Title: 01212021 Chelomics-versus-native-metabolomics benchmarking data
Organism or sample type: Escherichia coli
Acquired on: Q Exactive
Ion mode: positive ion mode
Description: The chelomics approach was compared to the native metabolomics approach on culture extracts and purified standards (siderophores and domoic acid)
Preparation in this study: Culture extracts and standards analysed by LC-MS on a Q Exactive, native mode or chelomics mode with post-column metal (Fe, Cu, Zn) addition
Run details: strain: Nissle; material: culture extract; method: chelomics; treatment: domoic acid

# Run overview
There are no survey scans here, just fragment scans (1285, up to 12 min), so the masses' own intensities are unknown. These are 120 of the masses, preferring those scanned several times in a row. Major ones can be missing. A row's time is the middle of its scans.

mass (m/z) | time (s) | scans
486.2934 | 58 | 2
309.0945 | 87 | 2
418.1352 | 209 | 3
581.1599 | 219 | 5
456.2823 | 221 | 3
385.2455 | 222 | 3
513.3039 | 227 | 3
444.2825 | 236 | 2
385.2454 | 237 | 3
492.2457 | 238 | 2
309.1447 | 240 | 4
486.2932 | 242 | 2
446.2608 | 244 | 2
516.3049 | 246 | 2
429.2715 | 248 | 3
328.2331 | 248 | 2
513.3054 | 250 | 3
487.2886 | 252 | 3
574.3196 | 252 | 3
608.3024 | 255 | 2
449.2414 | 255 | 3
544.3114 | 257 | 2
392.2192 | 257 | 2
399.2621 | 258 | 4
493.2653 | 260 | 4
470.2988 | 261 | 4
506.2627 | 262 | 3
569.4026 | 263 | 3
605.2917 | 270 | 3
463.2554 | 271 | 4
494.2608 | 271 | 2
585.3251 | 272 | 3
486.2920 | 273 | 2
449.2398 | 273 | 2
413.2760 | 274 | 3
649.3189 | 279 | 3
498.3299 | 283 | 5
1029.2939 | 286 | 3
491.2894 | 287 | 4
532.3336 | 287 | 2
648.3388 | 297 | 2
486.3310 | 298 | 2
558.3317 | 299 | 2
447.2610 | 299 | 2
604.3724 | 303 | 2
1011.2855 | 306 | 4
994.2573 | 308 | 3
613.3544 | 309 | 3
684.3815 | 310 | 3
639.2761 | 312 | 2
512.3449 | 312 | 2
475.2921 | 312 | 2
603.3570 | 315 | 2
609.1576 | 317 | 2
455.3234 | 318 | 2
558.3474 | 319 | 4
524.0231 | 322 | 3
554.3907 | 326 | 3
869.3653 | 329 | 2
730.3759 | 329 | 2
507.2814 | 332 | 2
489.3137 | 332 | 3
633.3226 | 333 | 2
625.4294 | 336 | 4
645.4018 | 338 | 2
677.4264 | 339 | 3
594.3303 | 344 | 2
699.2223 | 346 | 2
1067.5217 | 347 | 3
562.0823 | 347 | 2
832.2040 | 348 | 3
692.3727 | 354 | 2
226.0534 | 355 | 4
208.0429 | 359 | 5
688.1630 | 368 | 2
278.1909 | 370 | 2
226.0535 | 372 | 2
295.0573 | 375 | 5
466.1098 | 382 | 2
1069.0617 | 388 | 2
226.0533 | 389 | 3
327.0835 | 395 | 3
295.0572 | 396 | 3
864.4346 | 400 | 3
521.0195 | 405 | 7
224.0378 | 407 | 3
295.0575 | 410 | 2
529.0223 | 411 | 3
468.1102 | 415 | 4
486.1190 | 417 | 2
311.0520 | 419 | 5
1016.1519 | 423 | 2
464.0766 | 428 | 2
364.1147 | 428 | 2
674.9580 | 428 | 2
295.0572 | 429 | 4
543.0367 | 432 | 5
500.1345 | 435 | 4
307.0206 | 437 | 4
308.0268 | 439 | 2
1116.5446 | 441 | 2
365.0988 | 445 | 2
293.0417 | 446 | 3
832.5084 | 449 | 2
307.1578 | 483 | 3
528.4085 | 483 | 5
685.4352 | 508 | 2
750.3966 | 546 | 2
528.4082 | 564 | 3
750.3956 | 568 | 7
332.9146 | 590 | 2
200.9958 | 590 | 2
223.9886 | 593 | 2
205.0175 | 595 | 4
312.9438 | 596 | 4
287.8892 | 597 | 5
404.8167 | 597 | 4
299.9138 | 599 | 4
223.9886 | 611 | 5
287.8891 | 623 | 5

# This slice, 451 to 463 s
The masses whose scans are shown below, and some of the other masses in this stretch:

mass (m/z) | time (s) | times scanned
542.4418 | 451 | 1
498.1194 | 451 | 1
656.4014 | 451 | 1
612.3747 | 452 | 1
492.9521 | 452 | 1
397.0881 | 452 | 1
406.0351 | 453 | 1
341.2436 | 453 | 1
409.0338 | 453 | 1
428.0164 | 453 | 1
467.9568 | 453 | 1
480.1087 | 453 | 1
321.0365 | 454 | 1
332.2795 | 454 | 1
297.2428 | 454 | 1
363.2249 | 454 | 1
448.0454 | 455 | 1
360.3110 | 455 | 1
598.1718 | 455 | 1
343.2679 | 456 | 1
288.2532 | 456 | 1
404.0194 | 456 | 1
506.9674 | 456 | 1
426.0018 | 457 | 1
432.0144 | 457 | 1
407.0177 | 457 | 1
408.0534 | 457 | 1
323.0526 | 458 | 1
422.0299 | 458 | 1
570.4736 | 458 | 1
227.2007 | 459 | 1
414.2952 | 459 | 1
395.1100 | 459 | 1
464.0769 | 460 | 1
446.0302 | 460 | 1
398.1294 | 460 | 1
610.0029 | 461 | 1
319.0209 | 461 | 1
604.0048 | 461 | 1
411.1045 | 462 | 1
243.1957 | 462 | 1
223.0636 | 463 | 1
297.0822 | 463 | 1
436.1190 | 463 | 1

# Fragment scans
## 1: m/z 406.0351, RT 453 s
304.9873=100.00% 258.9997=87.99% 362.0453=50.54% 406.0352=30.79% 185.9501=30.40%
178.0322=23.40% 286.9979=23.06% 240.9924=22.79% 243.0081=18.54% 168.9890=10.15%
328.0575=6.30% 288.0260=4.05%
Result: C17H16N3O3S3+; most likely C17H15N3O3S3 as [M+H]+. No structure assigned. (p = 0.74).
Fragment ions: 406.0352 C17H16N3O3S3+ (precursor); 362.0453 C16H16N3OS3+; 328.0575 C16H14N3OS2+; 304.9873 C13H9N2OS3+; 288.0260 C13H10N3OS2+; 286.9979 C10H11N2O2S3+; 258.9997 C12H7N2OS2+; 243.0081 C9H11N2S3+; 240.9924 C9H9N2S3+; 178.0322 C9H8NOS+; 168.9890 C6H5N2S2+
Chance of each structure for C17H15N3O3S3 [M+H]+: 22% CC1(C(=O)O)CSC(c2csc(C3CSC(c4ccccc4O)=N3)n2)=N1 (in silico); 78% none of these

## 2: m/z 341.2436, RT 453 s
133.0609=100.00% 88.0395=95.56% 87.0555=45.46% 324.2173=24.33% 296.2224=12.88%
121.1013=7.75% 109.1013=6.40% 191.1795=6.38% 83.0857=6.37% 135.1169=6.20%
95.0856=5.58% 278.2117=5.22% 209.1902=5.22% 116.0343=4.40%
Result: C18H33N2O4+; most likely C18H32N2O4 as [M+H]+. No structure assigned. (p = 0.92). Class: Carboxylic acids and derivatives.
Fragment ions: 324.2173 C18H30NO4+; 296.2224 C17H30NO3+; 278.2117 C17H28NO2+; 209.1902 C14H25O+; 191.1795 C14H23+; 135.1169 C10H15+; 133.0609 C4H9N2O3+; 121.1013 C9H13+; 116.0343 C4H6NO3+; 109.1013 C8H13+; 95.0856 C7H11+; 88.0395 C3H6NO2+; 87.0555 C3H7N2O+; 83.0857 C6H11+

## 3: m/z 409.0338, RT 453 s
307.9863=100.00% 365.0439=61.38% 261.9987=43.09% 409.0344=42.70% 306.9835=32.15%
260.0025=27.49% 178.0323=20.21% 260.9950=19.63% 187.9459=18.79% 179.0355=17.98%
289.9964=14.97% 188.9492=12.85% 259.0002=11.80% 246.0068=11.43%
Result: Reads as iron adduct ion (FeC9H23NO11S+). (p = 0.64)

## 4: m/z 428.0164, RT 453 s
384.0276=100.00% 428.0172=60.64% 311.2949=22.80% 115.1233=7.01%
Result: Elutes with scan 1, and together they fit one molecule, C17H15N3O3S3, as [M+H]+ there and [M+Na]+ here. So this ion is probably C17H15N3NaO3S3+.
Fragment ions: 428.0172 C17H15N3NaO3S3+ (precursor); 384.0276 C16H15N3NaOS3+

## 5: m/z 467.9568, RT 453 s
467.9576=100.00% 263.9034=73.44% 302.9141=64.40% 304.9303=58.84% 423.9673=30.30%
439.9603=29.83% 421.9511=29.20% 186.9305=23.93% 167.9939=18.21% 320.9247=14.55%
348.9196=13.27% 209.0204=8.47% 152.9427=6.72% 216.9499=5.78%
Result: Reads as inorganic or metal-containing ion. (p = 0.65)

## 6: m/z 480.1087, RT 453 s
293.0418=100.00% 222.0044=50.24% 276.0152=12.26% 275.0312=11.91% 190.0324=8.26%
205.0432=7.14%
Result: C21H26N3O4S3+; most likely C21H25N3O4S3 as [M+H]+. No structure assigned. (p = 0.96). Class: Carboxylic acids and derivatives.
Fragment ions: 293.0418 C13H13N2O2S2+; 275.0312 C13H11N2OS2+; 222.0044 C10H8NOS2+; 205.0432 C10H9N2OS+; 190.0324 C10H8NOS+

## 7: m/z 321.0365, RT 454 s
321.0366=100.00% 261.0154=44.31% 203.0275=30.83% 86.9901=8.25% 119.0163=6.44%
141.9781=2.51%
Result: [M+H]+ of C14H12N2O3S2; best candidate, uncertain: COC(=O)C1CSC(c2csc(-c3ccccc3O)n2)=N1. (p = 0.51). Class: Carboxylic acids and derivatives.
Fragment ions: 321.0366 C14H13N2O3S2+ (precursor); 261.0154 C12H9N2OS2+; 203.0275 C10H7N2OS+; 141.9781 C5H4NS2+; 119.0163 C4H7O2S+; 86.9901 C3H3OS+
Chance of each structure for C14H12N2O3S2 [M+H]+: 51% COC(=O)C1CSC(c2csc(-c3ccccc3O)n2)=N1; 5% COC(=O)C1CSC(C=Cc2nc3ccc(O)cc3s2)=N1; 44% none of these

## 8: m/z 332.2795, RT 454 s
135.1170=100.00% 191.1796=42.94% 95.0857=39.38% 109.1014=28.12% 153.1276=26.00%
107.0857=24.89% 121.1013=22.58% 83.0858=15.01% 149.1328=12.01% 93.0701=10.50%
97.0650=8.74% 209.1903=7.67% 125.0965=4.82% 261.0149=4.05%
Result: C18H38NO4+; most likely C18H34O4 as [M+NH4]+. No structure assigned. (p = 0.89).
Fragment ions: 153.1276 C10H17O+; 149.1328 C11H17+; 135.1170 C10H15+; 125.0965 C8H13O+; 121.1013 C9H13+; 109.1014 C8H13+; 107.0857 C8H11+; 97.0650 C6H9O+; 95.0857 C7H11+; 93.0701 C7H9+; 83.0858 C6H11+
Chance of each structure for C18H34O4 [M+NH4]+: 29% CC(C)CC(C)(C#CC(C)(CC(C)C)OCCO)OCCO; 71% none of these

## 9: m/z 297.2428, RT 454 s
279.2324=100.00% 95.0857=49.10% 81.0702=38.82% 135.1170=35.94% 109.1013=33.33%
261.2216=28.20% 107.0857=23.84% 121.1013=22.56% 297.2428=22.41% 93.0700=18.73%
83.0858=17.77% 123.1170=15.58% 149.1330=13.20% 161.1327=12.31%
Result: Comes out with scan 8, and together they fit one molecule, C18H34O4, as [M+NH4]+ there and [M+H-H2O]+ here. So this ion is probably C18H33O3+.
Fragment ions: 297.2428 C18H33O3+ (precursor); 279.2324 C18H31O2+; 261.2216 C18H29O+; 161.1327 C12H17+; 149.1330 C11H17+; 135.1170 C10H15+; 123.1170 C9H15+; 121.1013 C9H13+; 109.1013 C8H13+; 107.0857 C8H11+; 95.0857 C7H11+; 93.0700 C7H9+; 83.0858 C6H11+; 81.0702 C6H9+

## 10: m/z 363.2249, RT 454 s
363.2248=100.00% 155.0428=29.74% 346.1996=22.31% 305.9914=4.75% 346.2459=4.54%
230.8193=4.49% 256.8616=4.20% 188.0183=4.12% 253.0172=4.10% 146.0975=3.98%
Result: Elutes with scan 2, and the two masses fit one molecule, C18H32N2O4, as [M+H]+ there and [M+Na]+ here. The ion is then C18H32N2NaO4+.
Fragment ions: 363.2248 C18H32N2NaO4+ (precursor); 346.1996 C18H29NNaO4+; 155.0428 C4H8N2NaO3+; 146.0975 C10H12N+

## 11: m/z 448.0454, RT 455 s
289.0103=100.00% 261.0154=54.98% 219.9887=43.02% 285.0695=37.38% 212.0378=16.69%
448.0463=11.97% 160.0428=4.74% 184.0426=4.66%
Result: C19H18N3O4S3+; most likely C19H17N3O4S3 as [M+H]+. No structure assigned. (p = 0.97).
Fragment ions: 448.0463 C19H18N3O4S3+ (precursor); 289.0103 C13H9N2O2S2+; 285.0695 C15H13N2O2S+; 261.0154 C12H9N2OS2+; 219.9887 C10H6NOS2+; 212.0378 C9H10NO3S+; 184.0426 C8H10NO2S+; 160.0428 C6H10NO2S+

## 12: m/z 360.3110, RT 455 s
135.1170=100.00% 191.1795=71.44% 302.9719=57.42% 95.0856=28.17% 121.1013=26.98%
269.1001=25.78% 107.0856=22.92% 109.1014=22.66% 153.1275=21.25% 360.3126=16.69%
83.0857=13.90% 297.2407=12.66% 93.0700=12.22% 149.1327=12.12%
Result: Best ion formula, uncertain: C20H42NO4+. (p = 0.58).
Fragment ions: 360.3126 C20H42NO4+ (precursor); 191.1795 C14H23+; 153.1275 C10H17O+; 149.1327 C11H17+; 135.1170 C10H15+; 121.1013 C9H13+; 109.1014 C8H13+; 107.0856 C8H11+; 95.0856 C7H11+; 93.0700 C7H9+; 83.0857 C6H11+
Chance of each structure for C20H38O4 [M+NH4]+: 6% 3-hexanoyloxytetradecanoic acid, CCCCCCCCCCCC(CC(=O)O)OC(=O)CCCCC; 4% 8-hexanoyloxytetradecanoic acid, CCCCCCC(CCCCCCC(=O)O)OC(=O)CCCCC; 90% none of these

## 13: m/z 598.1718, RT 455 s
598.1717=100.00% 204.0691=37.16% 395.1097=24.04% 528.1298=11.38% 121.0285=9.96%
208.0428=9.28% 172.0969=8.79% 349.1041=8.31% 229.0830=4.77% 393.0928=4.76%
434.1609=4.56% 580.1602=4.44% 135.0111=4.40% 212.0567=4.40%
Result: Best ion formula, uncertain: C26H36N3O7S3+. (p = 0.64).
Fragment ions: 598.1717 C26H36N3O7S3+ (precursor); 580.1602 C26H34N3O6S3+; 528.1298 C22H30N3O6S3+; 434.1609 C18H32N3O3S3+; 395.1097 C18H23N2O4S2+; 393.0928 C18H21N2O4S2+; 349.1041 C17H21N2O2S2+; 208.0428 C10H10NO2S+; 204.0691 C8H14NO3S+; 172.0969 C8H14NO3+; 135.0111 C4H7O3S+; 121.0285 C7H5O2+

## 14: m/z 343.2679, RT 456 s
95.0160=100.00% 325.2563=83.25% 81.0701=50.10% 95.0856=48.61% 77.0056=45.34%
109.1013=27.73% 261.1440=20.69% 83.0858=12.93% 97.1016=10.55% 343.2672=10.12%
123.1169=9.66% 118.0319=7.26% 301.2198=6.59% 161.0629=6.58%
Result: C20H39O2S+; most likely C20H38O2S as [M+H]+. No structure assigned. (p = 0.74).
Fragment ions: 343.2672 C20H39O2S+ (precursor); 325.2563 C20H37OS+; 301.2198 C17H33O2S+; 161.0629 C7H13O2S+; 123.1169 C9H15+; 109.1013 C8H13+; 97.1016 C7H13+; 95.0856 C7H11+; 95.0160 C2H7O2S+; 83.0858 C6H11+; 81.0701 C6H9+; 77.0056 C2H5OS+
Chance of each structure for C20H38O2S [M+H]+: 18% CCCCCC=CCC=CCCCCCCCCS(=O)CCO (in silico); 82% none of these

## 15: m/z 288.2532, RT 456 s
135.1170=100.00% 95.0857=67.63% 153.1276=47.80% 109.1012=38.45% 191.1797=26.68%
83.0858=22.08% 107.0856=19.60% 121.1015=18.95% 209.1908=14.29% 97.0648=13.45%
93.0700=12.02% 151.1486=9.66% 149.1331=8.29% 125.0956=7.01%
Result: Composition C16H34NO3+; not identified further. (p = 0.95).
Fragment ions: 209.1908 C14H25O+; 191.1797 C14H23+; 153.1276 C10H17O+; 151.1486 C11H19+; 149.1331 C11H17+; 135.1170 C10H15+; 125.0956 C8H13O+; 121.1015 C9H13+; 109.1012 C8H13+; 107.0856 C8H11+; 97.0648 C6H9O+; 95.0857 C7H11+; 93.0700 C7H9+; 83.0858 C6H11+

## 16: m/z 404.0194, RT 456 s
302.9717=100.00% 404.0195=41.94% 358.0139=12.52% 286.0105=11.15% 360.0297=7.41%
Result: C17H14N3O3S3+; most likely C17H13N3O3S3 as [M+H]+. No structure assigned. (p = 0.76).
Fragment ions: 404.0195 C17H14N3O3S3+ (precursor); 360.0297 C16H14N3OS3+; 358.0139 C16H12N3OS3+; 302.9717 C13H7N2OS3+; 286.0105 C13H8N3OS2+
Chance of each structure for C17H13N3O3S3 [M+H]+: 15% CC1(C(=O)O)CSC(c2csc(-c3csc(-c4ccccc4O)n3)n2)=N1 (in silico); 85% none of these

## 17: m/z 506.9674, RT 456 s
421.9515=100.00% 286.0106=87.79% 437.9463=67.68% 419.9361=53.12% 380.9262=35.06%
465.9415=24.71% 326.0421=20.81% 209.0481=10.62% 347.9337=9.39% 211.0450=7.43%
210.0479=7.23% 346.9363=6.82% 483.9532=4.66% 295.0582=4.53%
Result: Reads as inorganic or metal-containing ion. (p = 0.80)

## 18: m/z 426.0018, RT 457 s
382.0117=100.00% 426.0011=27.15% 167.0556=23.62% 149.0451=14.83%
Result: Comes out with scan 16, and together they fit one molecule, C17H13N3O3S3, as [M+H]+ there and [M+Na]+ here. The ion is then C17H13N3NaO3S3+.
Fragment ions: 426.0011 C17H13N3NaO3S3+ (precursor); 382.0117 C16H13N3NaOS3+

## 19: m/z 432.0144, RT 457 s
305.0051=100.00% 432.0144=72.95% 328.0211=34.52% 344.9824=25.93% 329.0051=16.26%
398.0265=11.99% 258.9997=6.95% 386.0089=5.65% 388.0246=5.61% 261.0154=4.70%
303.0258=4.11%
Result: Neutral losses: H2S to 398.0265. Candidate ion formulas, none certain: C17H10N3O9S+ 0.34. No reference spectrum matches.

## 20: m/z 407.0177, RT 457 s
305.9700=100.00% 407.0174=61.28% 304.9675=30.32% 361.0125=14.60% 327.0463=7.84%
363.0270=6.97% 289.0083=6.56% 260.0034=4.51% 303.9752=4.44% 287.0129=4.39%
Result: Neutral losses: CH2O2 to 361.0125. Candidate ion formulas, none certain: C16H16BrN4O2S+ 0.48. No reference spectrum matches.

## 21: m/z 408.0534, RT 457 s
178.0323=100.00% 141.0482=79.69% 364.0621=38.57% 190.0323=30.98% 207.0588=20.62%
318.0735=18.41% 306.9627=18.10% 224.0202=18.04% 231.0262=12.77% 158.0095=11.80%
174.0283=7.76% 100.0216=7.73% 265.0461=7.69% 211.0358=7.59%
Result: Candidate ion formulas, none certain: C13H18N3O8S2+ 0.55. Top candidate: [M+H]+ of C13H17N3O8S2. Under C13H18N3O8S2+: fragments: 364.0621 C12H18N3O6S2+, 207.0588 C10H11N2OS+, 190.0323 C10H8NOS+, 178.0323 C9H8NOS+, 141.0482 C6H9N2S+, 100.0216 C4H6NS+. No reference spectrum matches.

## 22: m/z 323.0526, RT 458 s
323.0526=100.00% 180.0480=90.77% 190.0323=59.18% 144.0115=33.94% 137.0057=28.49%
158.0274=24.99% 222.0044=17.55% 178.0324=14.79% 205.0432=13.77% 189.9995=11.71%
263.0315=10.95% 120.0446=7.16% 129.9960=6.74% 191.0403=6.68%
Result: C14H15N2O3S2+; most likely C14H14N2O3S2 as [M+H]+. No structure assigned. (p = 0.88).
Fragment ions: 323.0526 C14H15N2O3S2+ (precursor); 263.0315 C12H11N2OS2+; 222.0044 C10H8NOS2+; 205.0432 C10H9N2OS+; 190.0323 C10H8NOS+; 189.9995 C6H8NO2S2+; 180.0480 C9H10NOS+; 178.0324 C9H8NOS+; 158.0274 C6H8NO2S+; 144.0115 C5H6NO2S+; 137.0057 C7H5OS+; 129.9960 C4H4NO2S+; 120.0446 C7H6NO+

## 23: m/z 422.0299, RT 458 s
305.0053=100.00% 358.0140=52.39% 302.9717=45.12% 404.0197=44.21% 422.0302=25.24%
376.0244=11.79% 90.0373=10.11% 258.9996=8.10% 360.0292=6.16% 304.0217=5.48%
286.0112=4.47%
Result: Best ion formula, uncertain: C17H16N3O4S3+. (p = 0.69).
Fragment ions: 422.0302 C17H16N3O4S3+ (precursor); 404.0197 C17H14N3O3S3+; 376.0244 C16H14N3O2S3+; 360.0292 C16H14N3OS3+; 358.0140 C16H12N3OS3+; 305.0053 C13H9N2O3S2+; 304.0217 C13H10N3O2S2+; 302.9717 C13H7N2OS3+; 286.0112 C13H8N3OS2+; 258.9996 C12H7N2OS2+; 90.0373 C3H8NS+

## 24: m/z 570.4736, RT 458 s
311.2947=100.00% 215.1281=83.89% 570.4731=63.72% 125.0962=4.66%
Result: Candidate ion formulas, none certain: C33H64NO6+ 0.76. Under C33H64NO6+: assigned ions: 311.2947 C20H39O2+, 215.1281 C11H19O4+, 125.0962 C8H13O+. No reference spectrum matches.

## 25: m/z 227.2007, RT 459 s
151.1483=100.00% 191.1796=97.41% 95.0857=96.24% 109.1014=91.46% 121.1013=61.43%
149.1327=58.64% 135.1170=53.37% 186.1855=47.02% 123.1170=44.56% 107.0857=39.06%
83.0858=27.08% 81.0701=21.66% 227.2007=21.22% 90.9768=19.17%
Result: C14H27O2+; most likely C14H26O2 as [M+H]+. No structure assigned. (p = 0.94).
Fragment ions: 227.2007 C14H27O2+ (precursor); 191.1796 C14H23+; 151.1483 C11H19+; 149.1327 C11H17+; 123.1170 C9H15+; 121.1013 C9H13+; 109.1014 C8H13+; 107.0857 C8H11+; 95.0857 C7H11+; 83.0858 C6H11+; 81.0701 C6H9+

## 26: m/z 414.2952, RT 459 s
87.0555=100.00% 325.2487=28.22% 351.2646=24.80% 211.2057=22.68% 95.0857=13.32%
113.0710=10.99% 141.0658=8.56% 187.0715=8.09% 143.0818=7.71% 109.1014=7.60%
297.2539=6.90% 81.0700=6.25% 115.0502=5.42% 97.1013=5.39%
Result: C21H40N3O5+; most likely C21H39N3O5 as [M+H]+. No structure assigned. (p = 0.82).
Fragment ions: 351.2646 C20H35N2O3+; 325.2487 C18H33N2O3+; 297.2539 C17H33N2O2+; 211.2057 C14H27O+; 187.0715 C7H11N2O4+; 143.0818 C6H11N2O2+; 141.0658 C6H9N2O2+; 115.0502 C4H7N2O2+; 113.0710 C5H9N2O+; 109.1014 C8H13+; 97.1013 C7H13+; 95.0857 C7H11+; 87.0555 C3H7N2O+; 81.0700 C6H9+

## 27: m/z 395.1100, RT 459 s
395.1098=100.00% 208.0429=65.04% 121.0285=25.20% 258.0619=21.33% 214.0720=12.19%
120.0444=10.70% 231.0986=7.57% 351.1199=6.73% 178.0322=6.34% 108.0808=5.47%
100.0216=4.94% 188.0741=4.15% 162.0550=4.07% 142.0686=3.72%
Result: C18H23N2O4S2+; most likely C18H22N2O4S2 as [M+H]+. No structure assigned. (p = 0.94). Class: Carboxylic acids and derivatives.
Fragment ions: 395.1098 C18H23N2O4S2+ (precursor); 351.1199 C17H23N2O2S2+; 258.0619 C11H16NO2S2+; 231.0986 C10H19N2S2+; 214.0720 C10H16NS2+; 208.0429 C10H10NO2S+; 188.0741 C8H14NO2S+; 178.0322 C9H8NOS+; 162.0550 C9H8NO2+; 142.0686 C7H12NS+; 121.0285 C7H5O2+; 120.0444 C7H6NO+; 108.0808 C7H10N+; 100.0216 C4H6NS+
Chance of each structure for C18H22N2O4S2 [M+H]+: 6% CC1(C(=O)O)CSC(C(C)(C)C(O)C2CSC(c3ccccc3O)=N2)=N1 (in silico); 4% CC1(C(=O)O)CSC(C(C)(C)C(S)C2COC(c3ccccc3O)=N2)=N1 (in silico); 90% none of these

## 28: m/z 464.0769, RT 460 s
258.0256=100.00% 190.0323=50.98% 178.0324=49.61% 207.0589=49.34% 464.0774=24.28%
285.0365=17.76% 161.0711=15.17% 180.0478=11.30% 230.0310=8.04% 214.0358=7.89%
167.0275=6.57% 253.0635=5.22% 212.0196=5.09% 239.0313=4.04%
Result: C20H22N3O4S3+; most likely C20H21N3O4S3 as [M+H]+. No structure assigned. (p = 0.82).
Fragment ions: 464.0774 C20H22N3O4S3+ (precursor); 258.0256 C10H12NO3S2+; 239.0313 C10H11N2OS2+; 230.0310 C9H12NO2S2+; 214.0358 C9H12NOS2+; 212.0196 C9H10NOS2+; 207.0589 C10H11N2OS+; 190.0323 C10H8NOS+; 180.0478 C9H10NOS+; 178.0324 C9H8NOS+; 167.0275 C7H7N2OS+; 161.0711 C9H9N2O+

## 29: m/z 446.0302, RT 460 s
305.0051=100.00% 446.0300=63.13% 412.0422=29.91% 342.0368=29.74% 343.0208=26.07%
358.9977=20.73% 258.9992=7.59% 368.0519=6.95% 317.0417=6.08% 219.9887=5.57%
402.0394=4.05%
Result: Best ion formula, uncertain: C19H16N3O4S3+. (p = 0.71).
Fragment ions: 446.0300 C19H16N3O4S3+ (precursor); 412.0422 C19H14N3O4S2+; 402.0394 C18H16N3O2S3+; 368.0519 C18H14N3O2S2+; 358.9977 C16H11N2O2S3+; 343.0208 C16H11N2O3S2+; 342.0368 C16H12N3O2S2+; 317.0417 C15H13N2O2S2+; 305.0051 C13H9N2O3S2+; 258.9992 C12H7N2OS2+; 219.9887 C10H6NOS2+

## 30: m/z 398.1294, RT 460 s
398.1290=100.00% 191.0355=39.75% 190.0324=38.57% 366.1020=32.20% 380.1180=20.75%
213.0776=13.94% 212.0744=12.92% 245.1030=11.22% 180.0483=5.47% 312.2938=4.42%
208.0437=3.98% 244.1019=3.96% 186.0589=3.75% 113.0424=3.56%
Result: Neutral losses: H2O to 380.1180, CH4O to 366.1020. No confident formula. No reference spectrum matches.

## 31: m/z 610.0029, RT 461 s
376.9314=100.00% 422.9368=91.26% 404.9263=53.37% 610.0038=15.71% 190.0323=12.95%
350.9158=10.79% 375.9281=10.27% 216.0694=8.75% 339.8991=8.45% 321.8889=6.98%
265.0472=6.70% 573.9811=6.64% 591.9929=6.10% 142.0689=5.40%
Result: Reads as inorganic or metal-containing ion. (p = 0.80)

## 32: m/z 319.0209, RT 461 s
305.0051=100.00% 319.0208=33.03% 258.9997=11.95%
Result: C14H11N2O3S2+; most likely C14H10N2O3S2 as [M+H]+. No structure assigned. (p = 0.80).
Fragment ions: 319.0208 C14H11N2O3S2+ (precursor); 305.0051 C13H9N2O3S2+; 258.9997 C12H7N2OS2+

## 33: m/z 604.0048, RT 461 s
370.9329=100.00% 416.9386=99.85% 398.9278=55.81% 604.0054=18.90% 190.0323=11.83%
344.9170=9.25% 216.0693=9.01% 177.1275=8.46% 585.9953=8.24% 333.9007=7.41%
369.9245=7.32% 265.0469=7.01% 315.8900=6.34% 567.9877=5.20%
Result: Reads as inorganic or metal-containing ion. (p = 0.80)

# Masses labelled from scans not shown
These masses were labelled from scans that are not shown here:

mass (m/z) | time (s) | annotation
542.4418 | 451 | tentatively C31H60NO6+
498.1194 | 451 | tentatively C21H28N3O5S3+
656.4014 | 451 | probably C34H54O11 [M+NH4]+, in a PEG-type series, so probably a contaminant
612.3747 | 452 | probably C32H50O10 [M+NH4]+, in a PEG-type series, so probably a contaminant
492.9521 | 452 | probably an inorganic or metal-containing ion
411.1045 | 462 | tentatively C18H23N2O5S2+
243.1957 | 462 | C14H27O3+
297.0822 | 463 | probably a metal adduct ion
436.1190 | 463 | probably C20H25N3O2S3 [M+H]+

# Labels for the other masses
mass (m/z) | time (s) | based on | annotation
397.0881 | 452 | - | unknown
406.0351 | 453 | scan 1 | probably C17H15N3O3S3 [M+H]+
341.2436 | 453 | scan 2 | probably C18H32N2O4 [M+H]+
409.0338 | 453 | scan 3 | probably an iron adduct ion
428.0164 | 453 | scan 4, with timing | probably [M+Na]+ of the molecule that gives 406.0351 (C17H15N3O3S3)
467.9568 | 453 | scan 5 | probably an inorganic or metal-containing ion
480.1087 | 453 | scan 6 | probably C21H25N3O4S3 [M+H]+
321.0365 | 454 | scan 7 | tentatively COC(=O)C1CSC(c2csc(-c3ccccc3O)n2)=N1, C14H12N2O3S2 [M+H]+
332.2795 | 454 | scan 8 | probably C18H34O4 [M+NH4]+
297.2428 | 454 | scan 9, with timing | probably [M+H-H2O]+ of the molecule that gives 332.2795 (C18H34O4)
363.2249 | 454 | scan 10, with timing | probably [M+Na]+ of the molecule that gives 341.2436 (C18H32N2O4)
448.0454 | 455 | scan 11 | probably C19H17N3O4S3 [M+H]+
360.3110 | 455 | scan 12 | tentatively C20H42NO4+
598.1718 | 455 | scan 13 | tentatively C26H36N3O7S3+
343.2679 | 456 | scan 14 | probably C20H38O2S [M+H]+
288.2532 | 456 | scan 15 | C16H34NO3+
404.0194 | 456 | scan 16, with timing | probably [M+H]+ of the molecule that gives 426.0018 (C17H13N3O3S3)
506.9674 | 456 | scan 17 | probably an inorganic or metal-containing ion
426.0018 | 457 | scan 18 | probably C17H13N3O3S3 [M+Na]+
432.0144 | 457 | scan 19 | unknown
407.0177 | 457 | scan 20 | unknown
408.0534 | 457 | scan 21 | unknown
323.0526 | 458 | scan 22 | probably C14H14N2O3S2 [M+H]+
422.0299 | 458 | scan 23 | tentatively C17H16N3O4S3+
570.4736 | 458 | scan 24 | unknown
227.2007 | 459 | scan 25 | probably C14H26O2 [M+H]+
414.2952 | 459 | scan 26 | probably C21H39N3O5 [M+H]+
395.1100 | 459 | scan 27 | probably C18H22N2O4S2 [M+H]+
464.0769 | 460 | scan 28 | probably C20H21N3O4S3 [M+H]+
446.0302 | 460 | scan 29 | tentatively C19H16N3O4S3+
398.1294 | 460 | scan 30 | unknown
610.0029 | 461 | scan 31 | probably an inorganic or metal-containing ion
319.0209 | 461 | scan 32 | probably C14H10N2O3S2 [M+H]+
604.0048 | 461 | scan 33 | probably an inorganic or metal-containing ion
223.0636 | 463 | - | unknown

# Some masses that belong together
- At 453 s, 2 masses probably come from one molecule, C17H15N3O3S3: 406.0351 [M+H]+ and 428.0164 [M+Na]+.
- At 453 s, 2 masses probably come from one molecule, C18H32N2O4: 341.2436 [M+H]+ and 363.2249 [M+Na]+.
- At 454 s, 2 masses probably come from one molecule, C18H34O4: 332.2795 [M+NH4]+ and 297.2428 [M+H-H2O]+.
- At 457 s, 2 masses probably come from one molecule, C17H13N3O3S3: 426.0018 [M+Na]+ and 404.0194 [M+H]+.